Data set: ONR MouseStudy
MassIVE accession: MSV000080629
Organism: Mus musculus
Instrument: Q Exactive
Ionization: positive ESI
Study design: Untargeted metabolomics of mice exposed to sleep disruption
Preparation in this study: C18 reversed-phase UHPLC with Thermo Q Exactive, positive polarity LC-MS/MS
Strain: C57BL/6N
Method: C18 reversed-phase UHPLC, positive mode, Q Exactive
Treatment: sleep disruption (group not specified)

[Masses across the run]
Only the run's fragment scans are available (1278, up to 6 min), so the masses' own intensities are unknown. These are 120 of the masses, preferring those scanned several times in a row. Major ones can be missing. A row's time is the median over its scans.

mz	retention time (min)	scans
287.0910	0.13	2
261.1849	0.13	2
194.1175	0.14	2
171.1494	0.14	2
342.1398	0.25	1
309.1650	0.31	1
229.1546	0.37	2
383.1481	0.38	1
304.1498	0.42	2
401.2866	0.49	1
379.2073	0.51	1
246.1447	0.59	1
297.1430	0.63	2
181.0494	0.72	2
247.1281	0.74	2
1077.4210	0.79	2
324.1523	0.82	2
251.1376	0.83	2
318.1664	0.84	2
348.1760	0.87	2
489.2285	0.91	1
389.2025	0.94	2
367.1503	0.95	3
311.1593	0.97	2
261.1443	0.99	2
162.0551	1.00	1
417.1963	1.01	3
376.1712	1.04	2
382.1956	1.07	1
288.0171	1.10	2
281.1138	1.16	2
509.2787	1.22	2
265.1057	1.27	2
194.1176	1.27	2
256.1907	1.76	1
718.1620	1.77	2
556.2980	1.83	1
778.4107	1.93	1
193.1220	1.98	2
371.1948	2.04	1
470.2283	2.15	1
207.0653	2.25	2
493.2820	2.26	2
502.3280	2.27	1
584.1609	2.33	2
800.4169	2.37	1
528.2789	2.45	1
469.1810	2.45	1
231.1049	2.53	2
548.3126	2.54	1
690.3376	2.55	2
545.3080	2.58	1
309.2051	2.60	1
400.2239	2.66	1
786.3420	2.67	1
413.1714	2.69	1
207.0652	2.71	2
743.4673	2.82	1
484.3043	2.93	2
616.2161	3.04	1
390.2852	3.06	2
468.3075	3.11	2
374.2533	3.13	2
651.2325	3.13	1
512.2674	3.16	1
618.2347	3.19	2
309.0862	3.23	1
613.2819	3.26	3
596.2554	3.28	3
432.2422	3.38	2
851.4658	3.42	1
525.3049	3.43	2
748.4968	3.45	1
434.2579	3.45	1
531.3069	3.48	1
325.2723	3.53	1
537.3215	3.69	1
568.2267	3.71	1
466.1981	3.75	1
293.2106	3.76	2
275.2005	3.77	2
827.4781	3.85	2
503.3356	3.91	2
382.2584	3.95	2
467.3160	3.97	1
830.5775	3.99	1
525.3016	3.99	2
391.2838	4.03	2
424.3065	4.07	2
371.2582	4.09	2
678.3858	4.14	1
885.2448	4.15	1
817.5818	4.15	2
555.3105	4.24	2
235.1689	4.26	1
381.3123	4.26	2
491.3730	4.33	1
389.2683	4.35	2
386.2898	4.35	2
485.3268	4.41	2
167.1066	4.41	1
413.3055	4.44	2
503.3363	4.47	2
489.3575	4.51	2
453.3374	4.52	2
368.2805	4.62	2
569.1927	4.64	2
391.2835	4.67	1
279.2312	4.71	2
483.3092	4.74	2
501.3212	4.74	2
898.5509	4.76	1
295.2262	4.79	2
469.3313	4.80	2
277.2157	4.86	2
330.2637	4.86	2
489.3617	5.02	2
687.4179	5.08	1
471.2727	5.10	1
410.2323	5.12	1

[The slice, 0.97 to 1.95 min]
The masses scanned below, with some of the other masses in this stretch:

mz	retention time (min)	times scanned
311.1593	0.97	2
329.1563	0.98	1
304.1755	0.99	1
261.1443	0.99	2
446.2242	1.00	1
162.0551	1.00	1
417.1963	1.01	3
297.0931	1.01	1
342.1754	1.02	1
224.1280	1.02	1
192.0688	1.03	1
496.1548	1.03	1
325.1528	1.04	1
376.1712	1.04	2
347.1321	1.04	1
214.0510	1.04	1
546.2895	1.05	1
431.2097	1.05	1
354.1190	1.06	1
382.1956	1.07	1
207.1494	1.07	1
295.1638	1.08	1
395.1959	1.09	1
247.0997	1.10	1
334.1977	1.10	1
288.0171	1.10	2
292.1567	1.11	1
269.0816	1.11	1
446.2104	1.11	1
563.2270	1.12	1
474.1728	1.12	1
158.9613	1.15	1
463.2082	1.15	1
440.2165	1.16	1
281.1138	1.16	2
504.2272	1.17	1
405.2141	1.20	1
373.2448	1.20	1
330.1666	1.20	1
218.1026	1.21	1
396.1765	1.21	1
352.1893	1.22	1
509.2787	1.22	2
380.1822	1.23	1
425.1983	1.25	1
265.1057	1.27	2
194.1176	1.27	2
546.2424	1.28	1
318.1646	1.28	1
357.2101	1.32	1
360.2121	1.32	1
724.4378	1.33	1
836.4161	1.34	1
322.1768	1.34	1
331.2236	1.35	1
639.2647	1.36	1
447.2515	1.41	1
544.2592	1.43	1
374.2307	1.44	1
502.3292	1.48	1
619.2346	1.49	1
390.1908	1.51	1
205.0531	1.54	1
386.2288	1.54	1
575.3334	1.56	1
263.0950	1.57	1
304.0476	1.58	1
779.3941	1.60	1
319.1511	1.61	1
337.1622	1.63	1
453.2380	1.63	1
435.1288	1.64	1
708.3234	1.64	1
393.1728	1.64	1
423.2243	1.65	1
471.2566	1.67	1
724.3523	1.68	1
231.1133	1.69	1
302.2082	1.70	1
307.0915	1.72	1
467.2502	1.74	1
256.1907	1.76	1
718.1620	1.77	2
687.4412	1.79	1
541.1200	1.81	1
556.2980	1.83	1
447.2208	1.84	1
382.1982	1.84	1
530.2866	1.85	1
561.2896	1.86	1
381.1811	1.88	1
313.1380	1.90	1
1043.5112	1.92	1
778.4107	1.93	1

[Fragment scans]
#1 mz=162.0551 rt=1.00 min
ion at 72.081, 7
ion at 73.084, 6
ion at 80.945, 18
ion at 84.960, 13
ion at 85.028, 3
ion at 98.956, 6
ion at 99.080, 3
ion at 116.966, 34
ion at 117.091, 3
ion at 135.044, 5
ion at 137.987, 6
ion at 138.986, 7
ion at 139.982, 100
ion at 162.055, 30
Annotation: Ion formula probably C9H8NO2+. This spectrum alone may not be enough to confirm it. Much of the strong signal is not assigned to this ion.

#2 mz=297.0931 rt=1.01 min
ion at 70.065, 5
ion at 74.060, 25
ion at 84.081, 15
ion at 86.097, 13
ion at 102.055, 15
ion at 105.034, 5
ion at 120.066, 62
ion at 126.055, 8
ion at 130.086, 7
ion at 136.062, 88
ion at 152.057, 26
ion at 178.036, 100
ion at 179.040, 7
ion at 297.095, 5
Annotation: By mass alone: 120.066 C4H10NO3+, 102.055 C4H8NO2+, 86.097 C5H12N+, 84.081 C5H10N+, 74.060 C3H8NO+. No confident formula. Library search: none.

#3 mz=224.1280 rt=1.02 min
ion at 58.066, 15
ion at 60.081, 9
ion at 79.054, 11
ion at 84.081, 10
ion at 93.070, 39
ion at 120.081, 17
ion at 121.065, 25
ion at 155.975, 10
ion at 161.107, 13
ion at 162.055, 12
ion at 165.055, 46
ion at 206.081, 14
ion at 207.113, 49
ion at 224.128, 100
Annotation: Neutral losses: C3H9N to 165.055. Ion formula probably C12H18NO3+. A better scan would help confirm this.

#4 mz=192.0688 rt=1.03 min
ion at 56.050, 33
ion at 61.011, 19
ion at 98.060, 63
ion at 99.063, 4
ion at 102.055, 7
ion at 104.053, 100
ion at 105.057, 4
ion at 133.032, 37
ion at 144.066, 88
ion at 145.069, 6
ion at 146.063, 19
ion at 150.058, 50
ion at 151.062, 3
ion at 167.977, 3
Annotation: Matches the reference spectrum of N-acetyl-dl-methionine. Formula C7H13NO3S, ion [M+H]+, structure CSCCC(NC(C)=O)C(=O)O. The spectrum does not separate it from CCCC(=O)NC(CS)C(=O)O. (Organic acids and derivatives > Carboxylic acids and derivatives)

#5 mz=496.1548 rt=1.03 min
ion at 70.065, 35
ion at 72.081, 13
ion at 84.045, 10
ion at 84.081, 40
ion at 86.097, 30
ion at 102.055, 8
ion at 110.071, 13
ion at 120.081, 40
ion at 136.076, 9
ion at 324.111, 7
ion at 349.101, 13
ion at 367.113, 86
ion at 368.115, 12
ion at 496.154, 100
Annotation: Neutral losses: C5H7NO3 to 367.113. Ion formula probably C20H23N7NaO7+.

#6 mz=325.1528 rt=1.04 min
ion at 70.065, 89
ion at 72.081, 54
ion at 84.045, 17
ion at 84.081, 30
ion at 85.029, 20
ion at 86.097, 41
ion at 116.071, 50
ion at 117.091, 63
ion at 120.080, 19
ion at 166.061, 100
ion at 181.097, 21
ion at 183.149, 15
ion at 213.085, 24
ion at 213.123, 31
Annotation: By mass alone: 116.071 C5H10NO2+, 86.097 C5H12N+, 84.081 C5H10N+, 72.081 C4H10N+, 70.065 C4H8N+. No confident formula. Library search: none.

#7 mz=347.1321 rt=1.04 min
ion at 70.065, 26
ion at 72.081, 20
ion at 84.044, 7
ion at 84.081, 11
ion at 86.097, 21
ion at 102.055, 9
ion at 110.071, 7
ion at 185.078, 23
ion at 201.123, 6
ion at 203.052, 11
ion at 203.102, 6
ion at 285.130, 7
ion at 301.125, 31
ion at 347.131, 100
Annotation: Neutral losses: C6H10O5 to 185.078. By mass alone: 102.055 C4H8NO2+, 86.097 C5H12N+, 84.081 C5H10N+, 72.081 C4H10N+, 70.065 C4H8N+. No confident formula. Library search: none.

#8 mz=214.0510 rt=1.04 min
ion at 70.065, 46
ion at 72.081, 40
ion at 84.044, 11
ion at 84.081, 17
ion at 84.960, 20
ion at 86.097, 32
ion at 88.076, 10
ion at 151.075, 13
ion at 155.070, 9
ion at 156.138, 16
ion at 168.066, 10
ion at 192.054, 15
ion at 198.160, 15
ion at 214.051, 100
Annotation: Comes out with scan 4, and the two masses fit one molecule, C7H13NO3S, as [M+H]+ there and [M+Na]+ here. That would make the ion C7H13NNaO3S+.
Candidates for C7H13NO3S [M+Na]+, with the chance of each: N-acetyl-dl-methionine, CSCCC(NC(C)=O)C(=O)O 0.41; other 0.59

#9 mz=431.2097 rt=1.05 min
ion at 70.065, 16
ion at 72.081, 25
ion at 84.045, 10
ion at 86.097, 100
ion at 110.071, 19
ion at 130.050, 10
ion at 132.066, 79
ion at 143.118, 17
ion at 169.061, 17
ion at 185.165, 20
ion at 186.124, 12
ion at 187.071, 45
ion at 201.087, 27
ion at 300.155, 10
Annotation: By mass alone: 132.066 C5H10NO3+, 86.097 C5H12N+, 84.045 C4H6NO+, 72.081 C4H10N+, 70.065 C4H8N+. No confident formula. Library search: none.

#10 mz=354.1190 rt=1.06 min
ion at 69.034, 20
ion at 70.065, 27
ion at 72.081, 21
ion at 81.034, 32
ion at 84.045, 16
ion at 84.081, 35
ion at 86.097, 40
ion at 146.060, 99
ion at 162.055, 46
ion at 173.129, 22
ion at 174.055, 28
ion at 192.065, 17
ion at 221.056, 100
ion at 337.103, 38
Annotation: Neutral losses: C6H10O5 to 192.065, C6H12O6 to 174.055. C16H20NO8+; most likely C16H19NO8 as [M+H]+. No structure assigned.
Candidates for C16H19NO8 [M+H]+, with the chance of each: 2-oxindole-3-acetyl-glucose, O=C(CC1C(=O)Nc2ccccc21)OC1OC(CO)C(O)C(O)C1O 0.14; O=C(Cc1c[nH]c2ccc(O)cc12)OC1C(O)C(O)C(O)C(O)C1O (in silico) 0.10; other 0.76

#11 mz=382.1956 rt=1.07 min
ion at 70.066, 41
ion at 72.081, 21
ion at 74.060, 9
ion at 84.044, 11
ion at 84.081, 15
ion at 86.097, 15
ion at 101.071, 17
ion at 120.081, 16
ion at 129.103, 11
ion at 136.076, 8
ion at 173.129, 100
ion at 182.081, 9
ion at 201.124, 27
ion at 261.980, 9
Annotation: Tentatively Thr-Val-Tyr, CC(C)C(NC(=O)C(N)C(C)O)C(=O)NC(Cc1ccc(O)cc1)C(=O)O or a related isomer (C18H27N3O6, [M+H]+).
Candidates for C18H27N3O6 [M+H]+, with the chance of each: Thr-Val-Tyr, CC(C)C(NC(=O)C(N)C(C)O)C(=O)NC(Cc1ccc(O)cc1)C(=O)O 0.20; Val-Thr-Tyr, CC(C)C(N)C(=O)NC(C(=O)NC(Cc1ccc(O)cc1)C(=O)O)C(C)O 0.05; Ser-Ile-Tyr, CCC(C)C(NC(=O)C(N)CO)C(=O)NC(Cc1ccc(O)cc1)C(=O)O 0.05; other 0.70

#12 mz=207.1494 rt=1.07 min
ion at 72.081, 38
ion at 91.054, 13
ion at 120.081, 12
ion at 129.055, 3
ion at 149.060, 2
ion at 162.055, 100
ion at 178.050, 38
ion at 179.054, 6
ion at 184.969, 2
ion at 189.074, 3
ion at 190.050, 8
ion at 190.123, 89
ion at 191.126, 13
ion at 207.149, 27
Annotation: Neutral losses: NH3 to 190.123. C12H19N2O+; most likely C12H18N2O as [M+H]+. No structure assigned.
Candidates for C12H18N2O [M+H]+, with the chance of each: N-(4-aminobutyl)-2-phenylacetamide, NCCCCNC(=O)Cc1ccccc1 (in silico) 0.22; other 0.78

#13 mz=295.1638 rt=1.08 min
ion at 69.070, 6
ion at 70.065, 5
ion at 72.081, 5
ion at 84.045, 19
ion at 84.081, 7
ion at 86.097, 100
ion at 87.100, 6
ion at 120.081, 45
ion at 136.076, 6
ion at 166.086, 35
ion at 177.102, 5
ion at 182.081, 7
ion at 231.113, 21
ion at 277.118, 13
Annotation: Tentatively H-Leu-Tyr-OH, CC(C)CC(N)C(=O)NC(Cc1ccc(O)cc1)C(=O)O or a related isomer (C15H22N2O4, [M+H]+). Class: Carboxylic acids and derivatives.

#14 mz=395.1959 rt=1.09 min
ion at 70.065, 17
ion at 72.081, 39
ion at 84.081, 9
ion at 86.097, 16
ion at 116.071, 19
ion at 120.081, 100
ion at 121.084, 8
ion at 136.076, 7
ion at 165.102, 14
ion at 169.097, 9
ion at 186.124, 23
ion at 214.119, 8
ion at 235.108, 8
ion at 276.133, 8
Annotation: By mass alone: 120.081 C8H10N+, 116.071 C5H10NO2+, 86.097 C5H12N+, 72.081 C4H10N+, 70.065 C4H8N+. No confident formula. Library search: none.

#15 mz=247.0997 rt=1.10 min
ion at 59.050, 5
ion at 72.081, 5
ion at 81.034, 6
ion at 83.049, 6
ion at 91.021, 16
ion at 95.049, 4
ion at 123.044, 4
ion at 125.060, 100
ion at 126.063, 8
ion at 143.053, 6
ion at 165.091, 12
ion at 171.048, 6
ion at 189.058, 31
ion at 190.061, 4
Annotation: C11H19O4S+; most likely C11H18O4S as [M+H]+. No structure assigned.

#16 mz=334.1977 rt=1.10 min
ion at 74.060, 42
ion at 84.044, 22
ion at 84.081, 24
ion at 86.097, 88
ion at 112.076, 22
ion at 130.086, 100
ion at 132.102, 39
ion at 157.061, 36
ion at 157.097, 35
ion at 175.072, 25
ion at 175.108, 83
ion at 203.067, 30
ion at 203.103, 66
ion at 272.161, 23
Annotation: Tentatively Thr-Thr-Leu, CC(C)CC(NC(=O)C(NC(=O)C(N)C(C)O)C(C)O)C(=O)O or a related isomer (C14H27N3O6, [M+H]+).
Candidates for C14H27N3O6 [M+H]+, with the chance of each: Thr-Thr-Leu, CC(C)CC(NC(=O)C(NC(=O)C(N)C(C)O)C(C)O)C(=O)O 0.15; Thr-Thr-Ile, CCC(C)C(NC(=O)C(NC(=O)C(N)C(C)O)C(C)O)C(=O)O 0.11; other 0.74

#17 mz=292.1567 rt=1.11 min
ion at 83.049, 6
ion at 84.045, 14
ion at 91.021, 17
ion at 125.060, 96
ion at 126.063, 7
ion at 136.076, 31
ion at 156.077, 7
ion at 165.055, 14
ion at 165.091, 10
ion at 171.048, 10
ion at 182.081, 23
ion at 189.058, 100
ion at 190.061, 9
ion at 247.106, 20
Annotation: By mass alone: 84.045 C4H6NO+. Formula candidates: C13H26NO4S+, score 0.12. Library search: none.

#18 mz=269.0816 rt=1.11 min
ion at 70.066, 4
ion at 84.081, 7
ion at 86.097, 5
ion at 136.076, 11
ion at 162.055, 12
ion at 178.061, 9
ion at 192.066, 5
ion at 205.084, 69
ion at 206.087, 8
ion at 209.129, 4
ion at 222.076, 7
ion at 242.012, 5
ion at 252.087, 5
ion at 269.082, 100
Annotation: Appears at about the same time as scan 15, and the two masses fit one molecule, C11H18O4S, as [M+H]+ there and [M+Na]+ here. So this ion is probably C11H18NaO4S+.

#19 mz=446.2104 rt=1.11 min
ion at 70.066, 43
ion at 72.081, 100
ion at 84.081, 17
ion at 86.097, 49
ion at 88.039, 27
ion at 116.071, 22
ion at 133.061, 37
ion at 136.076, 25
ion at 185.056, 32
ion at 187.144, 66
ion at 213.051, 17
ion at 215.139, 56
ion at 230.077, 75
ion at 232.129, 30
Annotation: By mass alone: 116.071 C5H10NO2+, 88.039 C3H6NO2+, 86.097 C5H12N+, 72.081 C4H10N+, 70.066 C4H8N+. No confident formula. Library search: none.

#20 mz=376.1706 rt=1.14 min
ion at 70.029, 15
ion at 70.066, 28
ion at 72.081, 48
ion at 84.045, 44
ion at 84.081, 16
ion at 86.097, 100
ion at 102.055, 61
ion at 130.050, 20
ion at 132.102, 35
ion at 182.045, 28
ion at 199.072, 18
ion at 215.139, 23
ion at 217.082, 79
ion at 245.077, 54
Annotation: Ion formula probably C15H26N3O8+.

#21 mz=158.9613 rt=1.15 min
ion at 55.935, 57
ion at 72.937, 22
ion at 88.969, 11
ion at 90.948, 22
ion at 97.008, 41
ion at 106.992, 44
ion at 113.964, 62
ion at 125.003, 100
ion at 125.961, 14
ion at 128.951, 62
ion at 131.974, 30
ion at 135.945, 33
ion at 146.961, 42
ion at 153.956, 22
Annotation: Reads as salt cluster ion.

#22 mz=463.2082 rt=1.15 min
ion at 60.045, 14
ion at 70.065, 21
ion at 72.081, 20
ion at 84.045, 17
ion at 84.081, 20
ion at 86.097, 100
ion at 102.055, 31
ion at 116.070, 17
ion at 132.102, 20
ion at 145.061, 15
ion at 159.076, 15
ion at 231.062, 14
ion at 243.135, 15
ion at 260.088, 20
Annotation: By mass alone: 132.102 C6H14NO2+, 102.055 C4H8NO2+, 86.097 C5H12N+, 72.081 C4H10N+, 70.065 C4H8N+. Formula candidates: C23H31N2O8+, score 0.11. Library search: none.

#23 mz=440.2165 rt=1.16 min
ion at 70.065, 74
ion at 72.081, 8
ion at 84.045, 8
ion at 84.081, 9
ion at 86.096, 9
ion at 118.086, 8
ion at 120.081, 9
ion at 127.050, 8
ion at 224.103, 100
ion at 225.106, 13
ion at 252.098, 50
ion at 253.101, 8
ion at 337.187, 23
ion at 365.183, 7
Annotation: Ion formula probably C19H30N5O7+. This ion alone may not settle the call.

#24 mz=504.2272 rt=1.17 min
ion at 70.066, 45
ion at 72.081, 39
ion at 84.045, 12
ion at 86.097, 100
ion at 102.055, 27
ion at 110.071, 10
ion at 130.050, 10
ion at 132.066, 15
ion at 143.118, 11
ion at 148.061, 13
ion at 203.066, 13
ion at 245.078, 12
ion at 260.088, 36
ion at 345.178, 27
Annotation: Ion formula probably C20H34N5O10+. A better scan would help confirm this.

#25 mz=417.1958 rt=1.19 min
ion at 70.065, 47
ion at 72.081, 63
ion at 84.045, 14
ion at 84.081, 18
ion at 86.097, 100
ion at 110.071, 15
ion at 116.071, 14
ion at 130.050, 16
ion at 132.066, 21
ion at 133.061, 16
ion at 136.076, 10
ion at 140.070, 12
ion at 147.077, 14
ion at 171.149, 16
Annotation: C17H29N4O8+; most likely C17H28N4O8 as [M+H]+. No structure assigned.

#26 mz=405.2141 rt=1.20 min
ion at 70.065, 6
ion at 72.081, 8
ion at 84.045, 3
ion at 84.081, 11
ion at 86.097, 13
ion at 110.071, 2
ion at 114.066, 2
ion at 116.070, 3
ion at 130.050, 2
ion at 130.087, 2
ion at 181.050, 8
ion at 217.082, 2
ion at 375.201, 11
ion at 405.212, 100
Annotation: By mass alone: 116.070 C5H10NO2+, 86.097 C5H12N+, 84.081 C5H10N+, 72.081 C4H10N+, 70.065 C4H8N+. No confident formula. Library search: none.

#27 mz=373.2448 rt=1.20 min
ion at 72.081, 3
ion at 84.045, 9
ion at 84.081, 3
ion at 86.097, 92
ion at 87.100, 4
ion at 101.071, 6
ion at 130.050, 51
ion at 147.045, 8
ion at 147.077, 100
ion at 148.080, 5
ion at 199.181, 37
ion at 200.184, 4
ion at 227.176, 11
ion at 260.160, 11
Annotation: C17H33N4O5+; most likely C17H32N4O5 as [M+H]+. No structure assigned. Class: Polypeptides.
Candidates for C17H32N4O5 [M+H]+, with the chance of each: Leu-Leu-Gln, CC(C)CC(N)C(=O)NC(CC(C)C)C(=O)NC(CCC(N)=O)C(=O)O 0.12; Ile-Ile-Gln, CCC(C)C(N)C(=O)NC(C(=O)NC(CCC(N)=O)C(=O)O)C(C)CC 0.09; Leu-Ile-Gln, CCC(C)C(NC(=O)C(N)CC(C)C)C(=O)NC(CCC(N)=O)C(=O)O 0.08; Ile-Leu-Gln, CCC(C)C(N)C(=O)NC(CC(C)C)C(=O)NC(CCC(N)=O)C(=O)O 0.07; other 0.64

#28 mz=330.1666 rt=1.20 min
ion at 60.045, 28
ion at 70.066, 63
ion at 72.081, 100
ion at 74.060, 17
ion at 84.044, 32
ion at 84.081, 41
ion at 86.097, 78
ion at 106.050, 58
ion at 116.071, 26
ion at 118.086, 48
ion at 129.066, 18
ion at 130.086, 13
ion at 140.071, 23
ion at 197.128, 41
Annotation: Ion formula probably C14H24N3O6+.

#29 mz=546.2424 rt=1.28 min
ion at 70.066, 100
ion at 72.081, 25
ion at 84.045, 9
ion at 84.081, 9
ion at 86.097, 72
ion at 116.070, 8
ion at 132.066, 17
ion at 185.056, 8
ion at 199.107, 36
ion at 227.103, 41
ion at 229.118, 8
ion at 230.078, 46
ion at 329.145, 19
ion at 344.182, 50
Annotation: Ion formula probably C22H36N5O11+. This spectrum alone may not be enough to confirm it.
Candidates for C22H35N5O11 [M+H]+, with the chance of each: CC(C)C(NC(=O)C(N)CC(=O)O)C(=O)N1CCCC1C(=O)NC(CO)C(=O)NC(CCC(=O)O)C(=O)O (in silico) 0.14; other 0.86

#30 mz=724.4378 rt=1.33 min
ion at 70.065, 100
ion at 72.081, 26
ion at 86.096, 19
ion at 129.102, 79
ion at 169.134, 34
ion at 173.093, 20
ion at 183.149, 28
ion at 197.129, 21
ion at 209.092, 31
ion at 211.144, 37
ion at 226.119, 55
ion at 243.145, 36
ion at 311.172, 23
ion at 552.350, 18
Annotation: By mass alone: 86.096 C5H12N+, 72.081 C4H10N+, 70.065 C4H8N+. No confident formula. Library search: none.

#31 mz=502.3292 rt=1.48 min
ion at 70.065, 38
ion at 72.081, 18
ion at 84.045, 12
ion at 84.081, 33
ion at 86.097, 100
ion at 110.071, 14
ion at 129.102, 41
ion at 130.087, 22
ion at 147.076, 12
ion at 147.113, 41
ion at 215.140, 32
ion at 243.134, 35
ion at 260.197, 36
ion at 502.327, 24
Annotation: By mass alone: 147.113 C6H15N2O2+, 130.087 C6H12NO2+, 86.097 C5H12N+, 84.081 C5H10N+, 70.065 C4H8N+. No confident formula. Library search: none.

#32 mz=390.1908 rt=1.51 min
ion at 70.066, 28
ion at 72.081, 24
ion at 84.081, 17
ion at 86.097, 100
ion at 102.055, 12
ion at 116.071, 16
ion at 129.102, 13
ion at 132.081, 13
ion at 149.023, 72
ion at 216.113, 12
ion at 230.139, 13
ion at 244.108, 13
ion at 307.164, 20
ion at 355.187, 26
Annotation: Ion formula probably C21H28NO6+. A better scan would help confirm this.

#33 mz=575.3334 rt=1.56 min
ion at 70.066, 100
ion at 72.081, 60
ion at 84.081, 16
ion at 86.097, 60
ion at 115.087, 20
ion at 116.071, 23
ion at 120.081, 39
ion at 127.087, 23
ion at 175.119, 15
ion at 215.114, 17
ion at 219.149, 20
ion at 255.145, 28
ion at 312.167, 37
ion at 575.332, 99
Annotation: C27H43N8O6+; most likely C27H42N8O6 as [M+H]+. No structure assigned. Class: Polypeptides.

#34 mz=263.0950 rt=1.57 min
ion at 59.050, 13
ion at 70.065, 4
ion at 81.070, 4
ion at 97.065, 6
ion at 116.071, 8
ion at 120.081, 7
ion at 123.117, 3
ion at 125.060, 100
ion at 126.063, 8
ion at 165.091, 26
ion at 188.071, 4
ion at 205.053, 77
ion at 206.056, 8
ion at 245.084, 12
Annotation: Neutral losses: H2O to 245.084. By mass alone: 120.081 C8H10N+, 59.050 C3H7O+. No confident formula. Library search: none.

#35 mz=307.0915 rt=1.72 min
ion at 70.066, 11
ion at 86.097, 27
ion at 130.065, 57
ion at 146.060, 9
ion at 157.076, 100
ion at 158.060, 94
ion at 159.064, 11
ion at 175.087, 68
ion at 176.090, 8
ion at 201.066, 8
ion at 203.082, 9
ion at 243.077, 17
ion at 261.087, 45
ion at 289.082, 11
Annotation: Neutral losses: H2O to 289.082, CH2O2 to 261.087, CH2O2 + H2O to 243.077. C14H15N2O6+; most likely C14H14N2O6 as [M+H]+. No structure assigned.

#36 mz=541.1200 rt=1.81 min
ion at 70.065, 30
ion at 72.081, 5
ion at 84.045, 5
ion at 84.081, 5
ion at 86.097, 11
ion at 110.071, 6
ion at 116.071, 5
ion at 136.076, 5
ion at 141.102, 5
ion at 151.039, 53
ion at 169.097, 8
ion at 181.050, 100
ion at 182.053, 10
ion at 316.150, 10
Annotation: By mass alone: 136.076 C8H10NO+, 116.071 C5H10NO2+, 86.097 C5H12N+, 84.081 C5H10N+, 70.065 C4H8N+. No confident formula. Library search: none.

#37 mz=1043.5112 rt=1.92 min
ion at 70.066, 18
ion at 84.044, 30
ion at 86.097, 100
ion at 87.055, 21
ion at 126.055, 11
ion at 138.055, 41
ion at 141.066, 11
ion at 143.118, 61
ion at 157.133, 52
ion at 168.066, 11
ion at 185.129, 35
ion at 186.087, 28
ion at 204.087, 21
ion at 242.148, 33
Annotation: By mass alone: 168.066 C8H10NO3+, 87.055 C3H7N2O+, 86.097 C5H12N+, 84.044 C4H6NO+, 70.066 C4H8N+. No confident formula. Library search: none.

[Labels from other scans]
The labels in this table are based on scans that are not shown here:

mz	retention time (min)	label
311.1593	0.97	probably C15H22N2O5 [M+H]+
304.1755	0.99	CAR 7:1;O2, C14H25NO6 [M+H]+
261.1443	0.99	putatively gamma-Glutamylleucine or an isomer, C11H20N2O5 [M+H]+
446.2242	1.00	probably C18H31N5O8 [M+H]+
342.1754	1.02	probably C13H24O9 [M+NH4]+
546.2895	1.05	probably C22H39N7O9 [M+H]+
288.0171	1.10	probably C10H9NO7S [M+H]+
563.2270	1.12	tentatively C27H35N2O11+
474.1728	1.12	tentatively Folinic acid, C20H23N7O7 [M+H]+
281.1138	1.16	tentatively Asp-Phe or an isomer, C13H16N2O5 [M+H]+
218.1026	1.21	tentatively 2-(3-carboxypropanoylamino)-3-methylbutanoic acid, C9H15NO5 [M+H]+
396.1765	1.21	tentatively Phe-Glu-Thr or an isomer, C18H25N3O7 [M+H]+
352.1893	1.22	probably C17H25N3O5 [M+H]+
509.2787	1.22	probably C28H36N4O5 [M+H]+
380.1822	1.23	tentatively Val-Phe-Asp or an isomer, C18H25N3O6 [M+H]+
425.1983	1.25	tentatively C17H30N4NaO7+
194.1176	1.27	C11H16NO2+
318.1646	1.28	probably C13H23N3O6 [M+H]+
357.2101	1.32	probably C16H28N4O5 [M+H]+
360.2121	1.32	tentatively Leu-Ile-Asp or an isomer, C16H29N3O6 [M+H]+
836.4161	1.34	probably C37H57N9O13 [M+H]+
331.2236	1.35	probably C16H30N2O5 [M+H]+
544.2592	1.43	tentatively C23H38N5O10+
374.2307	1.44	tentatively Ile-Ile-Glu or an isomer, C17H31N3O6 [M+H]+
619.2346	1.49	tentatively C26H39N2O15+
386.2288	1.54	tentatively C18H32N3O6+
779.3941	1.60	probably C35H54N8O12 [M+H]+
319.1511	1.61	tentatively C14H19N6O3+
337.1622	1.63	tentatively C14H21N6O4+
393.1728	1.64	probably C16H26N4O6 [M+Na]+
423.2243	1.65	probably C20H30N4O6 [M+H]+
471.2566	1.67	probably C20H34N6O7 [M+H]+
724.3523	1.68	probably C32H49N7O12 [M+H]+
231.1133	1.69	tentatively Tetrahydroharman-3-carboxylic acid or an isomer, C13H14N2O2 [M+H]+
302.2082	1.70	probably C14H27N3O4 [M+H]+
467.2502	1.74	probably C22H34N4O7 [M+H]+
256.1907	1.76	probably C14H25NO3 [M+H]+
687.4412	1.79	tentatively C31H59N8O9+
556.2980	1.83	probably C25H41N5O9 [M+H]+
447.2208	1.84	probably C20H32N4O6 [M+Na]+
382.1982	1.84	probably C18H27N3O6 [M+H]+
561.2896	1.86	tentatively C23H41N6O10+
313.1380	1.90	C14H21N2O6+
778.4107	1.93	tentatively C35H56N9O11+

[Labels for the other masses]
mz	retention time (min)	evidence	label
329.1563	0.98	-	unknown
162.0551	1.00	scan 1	tentatively C9H8NO2+ (the spectrum may be mixed)
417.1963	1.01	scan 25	probably C17H28N4O8 [M+H]+
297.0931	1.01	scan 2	unknown
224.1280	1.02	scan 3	tentatively C12H18NO3+
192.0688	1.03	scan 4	putatively N-acetyl-dl-methionine or an isomer, C7H13NO3S [M+H]+
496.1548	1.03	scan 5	tentatively C20H23N7NaO7+
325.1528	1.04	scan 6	unknown
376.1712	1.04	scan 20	tentatively C15H26N3O8+
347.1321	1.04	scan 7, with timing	probably [M+Na]+ of the molecule that gives 342.1754 (C13H24O9)
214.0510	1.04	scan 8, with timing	probably [M+Na]+ of the molecule that gives 192.0688 (putatively N-acetyl-dl-methionine or an isomer)
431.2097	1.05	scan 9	unknown
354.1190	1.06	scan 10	probably C16H19NO8 [M+H]+
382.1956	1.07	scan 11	tentatively Thr-Val-Tyr or an isomer, C18H27N3O6 [M+H]+
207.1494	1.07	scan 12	probably C12H18N2O [M+H]+
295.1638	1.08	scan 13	tentatively H-Leu-Tyr-OH or an isomer, C15H22N2O4 [M+H]+
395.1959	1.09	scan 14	unknown
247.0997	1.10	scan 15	probably C11H18O4S [M+H]+
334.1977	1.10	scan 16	tentatively Thr-Thr-Leu or an isomer, C14H27N3O6 [M+H]+
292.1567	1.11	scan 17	unknown
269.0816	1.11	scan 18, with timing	probably [M+Na]+ of the molecule that gives 247.0997 (C11H18O4S)
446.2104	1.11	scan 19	unknown
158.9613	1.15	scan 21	probably a salt cluster ion
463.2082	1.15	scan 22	unknown
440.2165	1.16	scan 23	tentatively C19H30N5O7+
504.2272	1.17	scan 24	tentatively C20H34N5O10+
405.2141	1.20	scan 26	unknown
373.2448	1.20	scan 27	probably C17H32N4O5 [M+H]+
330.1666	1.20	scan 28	tentatively C14H24N3O6+
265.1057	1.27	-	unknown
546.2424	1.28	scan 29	tentatively C22H36N5O11+
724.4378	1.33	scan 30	unknown
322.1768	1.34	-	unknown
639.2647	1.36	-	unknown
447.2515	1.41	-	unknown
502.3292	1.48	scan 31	unknown
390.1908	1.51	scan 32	tentatively C21H28NO6+
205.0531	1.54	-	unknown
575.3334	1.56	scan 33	probably C27H42N8O6 [M+H]+
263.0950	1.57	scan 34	unknown
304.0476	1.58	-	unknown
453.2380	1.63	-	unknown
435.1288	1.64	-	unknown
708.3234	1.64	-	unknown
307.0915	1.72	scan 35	probably C14H14N2O6 [M+H]+
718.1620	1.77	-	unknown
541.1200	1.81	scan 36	unknown
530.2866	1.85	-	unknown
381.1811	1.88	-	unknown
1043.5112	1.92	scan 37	unknown

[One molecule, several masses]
- At 1.02 min, 2 masses probably come from one molecule, C13H24O9: 342.1754 [M+NH4]+ and 347.1321 [M+Na]+.
- At 1.03 min, 2 masses probably come from one molecule, putatively N-acetyl-dl-methionine or an isomer (C7H13NO3S): 192.0688 [M+H]+ and 214.0510 [M+Na]+.
- At 1.10 min, 2 masses probably come from one molecule, C11H18O4S: 247.0997 [M+H]+ and 269.0816 [M+Na]+.